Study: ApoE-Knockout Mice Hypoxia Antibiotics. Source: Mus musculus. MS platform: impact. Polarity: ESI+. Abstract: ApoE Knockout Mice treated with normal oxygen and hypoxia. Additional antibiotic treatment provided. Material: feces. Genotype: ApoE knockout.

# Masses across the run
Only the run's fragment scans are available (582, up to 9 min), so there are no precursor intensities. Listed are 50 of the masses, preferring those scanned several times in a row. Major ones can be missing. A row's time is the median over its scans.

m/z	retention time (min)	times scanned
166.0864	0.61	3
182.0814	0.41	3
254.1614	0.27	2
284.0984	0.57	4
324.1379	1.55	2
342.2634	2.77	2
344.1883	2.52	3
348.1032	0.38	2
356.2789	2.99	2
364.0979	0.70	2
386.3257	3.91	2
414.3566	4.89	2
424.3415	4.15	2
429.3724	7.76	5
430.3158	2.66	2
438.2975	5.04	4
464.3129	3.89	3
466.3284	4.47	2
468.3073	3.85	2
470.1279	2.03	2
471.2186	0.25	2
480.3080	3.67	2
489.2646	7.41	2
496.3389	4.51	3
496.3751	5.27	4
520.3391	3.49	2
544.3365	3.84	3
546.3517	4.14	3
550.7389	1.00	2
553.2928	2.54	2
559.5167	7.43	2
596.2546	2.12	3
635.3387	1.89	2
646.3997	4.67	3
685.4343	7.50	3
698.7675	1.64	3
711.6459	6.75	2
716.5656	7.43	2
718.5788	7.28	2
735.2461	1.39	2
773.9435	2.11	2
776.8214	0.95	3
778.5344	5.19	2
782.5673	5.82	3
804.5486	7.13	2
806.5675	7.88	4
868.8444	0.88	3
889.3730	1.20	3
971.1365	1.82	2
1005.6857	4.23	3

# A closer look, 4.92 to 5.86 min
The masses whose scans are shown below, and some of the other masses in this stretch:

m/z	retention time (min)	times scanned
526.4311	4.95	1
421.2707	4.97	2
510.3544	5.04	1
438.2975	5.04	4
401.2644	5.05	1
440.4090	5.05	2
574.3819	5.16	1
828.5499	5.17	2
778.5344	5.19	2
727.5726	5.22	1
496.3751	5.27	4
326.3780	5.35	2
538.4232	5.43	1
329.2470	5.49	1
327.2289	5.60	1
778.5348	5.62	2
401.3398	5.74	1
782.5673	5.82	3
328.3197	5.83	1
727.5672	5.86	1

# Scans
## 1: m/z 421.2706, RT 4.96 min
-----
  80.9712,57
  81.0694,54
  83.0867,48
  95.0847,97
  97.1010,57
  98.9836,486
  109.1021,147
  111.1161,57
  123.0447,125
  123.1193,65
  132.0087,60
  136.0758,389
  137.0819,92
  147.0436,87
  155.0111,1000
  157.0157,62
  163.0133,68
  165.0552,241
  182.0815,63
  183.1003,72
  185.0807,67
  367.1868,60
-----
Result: Likely formula C21H41O6P ([M+H]+, ion C21H42O6P+). A better scan would help confirm this.
Fragment ions: 183.1003: C10H15O3+; 165.0552: C9H9O3+; 147.0436: C9H7O2+; 123.0447: C7H7O2+; 111.1161: C8H15+; 109.1021: C8H13+; 98.9836: H4O4P+; 97.1010: C7H13+; 95.0847: C7H11+; 81.0694: C6H9+

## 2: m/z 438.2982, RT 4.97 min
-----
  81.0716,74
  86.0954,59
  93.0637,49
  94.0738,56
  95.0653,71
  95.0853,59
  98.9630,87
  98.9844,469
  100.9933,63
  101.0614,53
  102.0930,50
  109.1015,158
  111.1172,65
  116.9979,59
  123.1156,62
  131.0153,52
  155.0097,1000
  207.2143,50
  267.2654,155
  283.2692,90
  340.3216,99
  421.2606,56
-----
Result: Elutes with scan 1, and the two masses fit one molecule, C21H41O6P, as [M+H]+ there and [M+NH4]+ here. The ion is then C21H45NO6P+.
Fragment ions: 340.3216: C21H42NO2+ loss of H3PO4; 267.2654: C18H35O+; 155.0097: C3H8O5P+; 123.1156: C9H15+; 111.1172: C8H15+; 109.1015: C8H13+; 98.9844: H4O4P+; 95.0853: C7H11+; 86.0954: C5H12N+

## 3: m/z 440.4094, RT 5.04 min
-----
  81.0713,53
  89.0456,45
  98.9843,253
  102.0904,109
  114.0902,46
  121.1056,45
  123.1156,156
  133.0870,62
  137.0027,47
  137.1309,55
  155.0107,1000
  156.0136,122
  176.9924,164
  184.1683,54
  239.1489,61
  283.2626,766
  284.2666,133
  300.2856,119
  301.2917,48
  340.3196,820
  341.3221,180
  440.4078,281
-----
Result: Likely formula C27H53NO3 ([M+H]+, ion C27H54NO3+).

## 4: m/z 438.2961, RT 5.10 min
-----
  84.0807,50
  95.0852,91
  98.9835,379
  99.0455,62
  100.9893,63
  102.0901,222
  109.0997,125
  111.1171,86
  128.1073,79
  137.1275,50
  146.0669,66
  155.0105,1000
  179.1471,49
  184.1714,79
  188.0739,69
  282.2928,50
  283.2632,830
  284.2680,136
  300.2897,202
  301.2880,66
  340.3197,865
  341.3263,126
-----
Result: Appears at about the same time as scan 1, and the two masses fit one molecule, C21H41O6P, as [M+H]+ there and [M+NH4]+ here. So this ion is probably C21H45NO6P+.
Fragment ions: 340.3197: C21H42NO2+ loss of H3PO4; 300.2897: C18H38NO2+; 283.2632: C18H35O2+; 155.0105: C3H8O5P+; 128.1073: C7H14NO+; 111.1171: C8H15+; 109.0997: C8H13+; 102.0901: C5H12NO+; 98.9835: H4O4P+; 95.0852: C7H11+; 84.0807: C5H10N+

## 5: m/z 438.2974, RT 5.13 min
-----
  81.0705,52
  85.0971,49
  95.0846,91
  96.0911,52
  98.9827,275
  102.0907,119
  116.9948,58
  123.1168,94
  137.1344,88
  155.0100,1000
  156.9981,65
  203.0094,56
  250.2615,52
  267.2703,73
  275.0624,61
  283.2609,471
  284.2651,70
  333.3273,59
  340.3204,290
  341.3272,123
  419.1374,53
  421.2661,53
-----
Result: Elutes with scan 1, and together they fit one molecule, C21H41O6P, as [M+H]+ there and [M+NH4]+ here. That would make the ion C21H45NO6P+.
Fragment ions: 340.3204: C21H42NO2+ loss of H3PO4; 283.2609: C18H35O2+; 155.0100: C3H8O5P+; 123.1168: C9H15+; 102.0907: C5H12NO+; 98.9827: H4O4P+; 95.0846: C7H11+; 81.0705: C6H9+

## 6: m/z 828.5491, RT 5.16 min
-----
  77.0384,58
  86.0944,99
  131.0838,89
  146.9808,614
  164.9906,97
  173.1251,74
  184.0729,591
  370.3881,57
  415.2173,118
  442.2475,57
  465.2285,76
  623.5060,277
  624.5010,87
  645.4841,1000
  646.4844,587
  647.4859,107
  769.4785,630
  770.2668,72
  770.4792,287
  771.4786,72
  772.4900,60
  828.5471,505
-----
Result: Tentatively the lipid PC 38:6 (C46H80NO8P, [M+Na]+).
Fragment ions: 828.5471: C46H80NNaO8P+ (precursor); 772.4900: C42H72NNaO8P+ loss of C4H8; 769.4785: C43H71NaO8P+ loss of C3H9N; 623.5060: C41H67O4+; 146.9808: C2H5NaO4P+; 77.0384: C6H5+

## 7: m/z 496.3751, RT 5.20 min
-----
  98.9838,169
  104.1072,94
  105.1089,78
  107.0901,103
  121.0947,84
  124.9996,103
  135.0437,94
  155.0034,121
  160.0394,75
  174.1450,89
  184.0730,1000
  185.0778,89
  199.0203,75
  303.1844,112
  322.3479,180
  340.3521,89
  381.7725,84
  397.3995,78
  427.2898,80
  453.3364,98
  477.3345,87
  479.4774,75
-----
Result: Likely formula C25H54NO6P ([M+H]+, ion C25H55NO6P+).
Fragment ions: 453.3364: C23H50O6P+ loss of C2H5N; 322.3479: C22H44N+; 184.0730: C5H15NO4P+; 135.0437: C8H7O2+; 124.9996: C2H6O4P+; 104.1072: C5H14NO+; 98.9838: H4O4P+
Possible structures for C25H54NO6P [M+H]+ (probability): 16% 1-O-hexadecyl-2-C-methyl-3-phosphatidylcholine, CCCCCCCCCCCCCCCCOCC(C)(O)COP(=O)([O-])OCC[N+](C)(C)C; 84% other

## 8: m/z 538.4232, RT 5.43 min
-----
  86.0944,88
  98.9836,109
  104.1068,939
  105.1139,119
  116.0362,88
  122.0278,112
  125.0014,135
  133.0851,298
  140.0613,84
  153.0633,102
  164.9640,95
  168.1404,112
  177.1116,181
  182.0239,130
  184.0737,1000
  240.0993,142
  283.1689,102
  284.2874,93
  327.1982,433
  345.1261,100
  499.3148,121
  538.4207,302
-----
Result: Tentatively the lipid LPC O-20:0 (C28H60NO6P, [M+H]+).
Fragment ions: 538.4207: C28H61NO6P+ (precursor); 240.0993: C8H19NO5P+; 184.0737: C5H15NO4P+; 104.1068: C5H14NO+; 98.9836: H4O4P+

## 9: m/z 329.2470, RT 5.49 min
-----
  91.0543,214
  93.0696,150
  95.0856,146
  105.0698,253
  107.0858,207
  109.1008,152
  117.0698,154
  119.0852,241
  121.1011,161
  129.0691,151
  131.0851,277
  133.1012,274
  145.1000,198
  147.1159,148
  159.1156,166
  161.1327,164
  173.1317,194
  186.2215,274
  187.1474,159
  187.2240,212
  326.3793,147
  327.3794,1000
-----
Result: Tentatively the lipid FA 22:6 (C22H32O2, [M+H]+).
Fragment ions: 187.1474: C14H19+; 173.1317: C13H17+; 161.1327: C12H17+; 159.1156: C12H15+; 147.1159: C11H15+; 145.1000: C11H13+; 133.1012: C10H13+; 131.0851: C10H11+; 129.0691: C10H9+; 121.1011: C9H13+; 119.0852: C9H11+; 117.0698: C9H9+; 109.1008: C8H13+; 107.0858: C8H11+; 105.0698: C8H9+; 95.0856: C7H11+; 93.0696: C7H9+; 91.0543: C7H7+

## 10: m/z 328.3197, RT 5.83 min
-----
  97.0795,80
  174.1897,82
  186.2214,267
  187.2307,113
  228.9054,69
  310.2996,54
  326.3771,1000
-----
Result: Best ion formula, uncertain: C20H42NO2+. A better scan would help confirm this. Much of the strong signal is not assigned to this ion.

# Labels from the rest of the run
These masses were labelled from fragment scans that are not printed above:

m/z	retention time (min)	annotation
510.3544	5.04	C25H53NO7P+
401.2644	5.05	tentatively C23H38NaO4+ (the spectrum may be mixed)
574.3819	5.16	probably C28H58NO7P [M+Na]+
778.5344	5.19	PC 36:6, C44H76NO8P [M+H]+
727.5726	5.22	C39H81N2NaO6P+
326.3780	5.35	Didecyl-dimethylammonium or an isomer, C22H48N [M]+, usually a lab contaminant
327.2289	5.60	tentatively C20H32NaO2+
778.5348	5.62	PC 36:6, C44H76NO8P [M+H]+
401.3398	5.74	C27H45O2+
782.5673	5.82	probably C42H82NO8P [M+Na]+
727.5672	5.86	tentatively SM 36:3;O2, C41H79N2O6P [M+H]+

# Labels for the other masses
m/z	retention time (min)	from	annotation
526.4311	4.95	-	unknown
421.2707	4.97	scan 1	probably C21H41O6P [M+H]+
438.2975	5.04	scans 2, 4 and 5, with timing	probably [M+NH4]+ of the molecule that gives 421.2707 (C21H41O6P)
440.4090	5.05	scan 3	probably C27H53NO3 [M+H]+
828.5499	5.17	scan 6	tentatively PC 38:6, C46H80NO8P [M+Na]+
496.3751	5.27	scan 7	probably C25H54NO6P [M+H]+
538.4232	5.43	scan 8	tentatively LPC O-20:0, C28H60NO6P [M+H]+
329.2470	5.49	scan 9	tentatively FA 22:6, C22H32O2 [M+H]+
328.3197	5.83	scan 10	tentatively C20H42NO2+ (the spectrum may be mixed)

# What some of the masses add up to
- At 4.97 min, 2 masses probably come from one molecule, C21H41O6P: 421.2707 [M+H]+ and 438.2975 [M+NH4]+.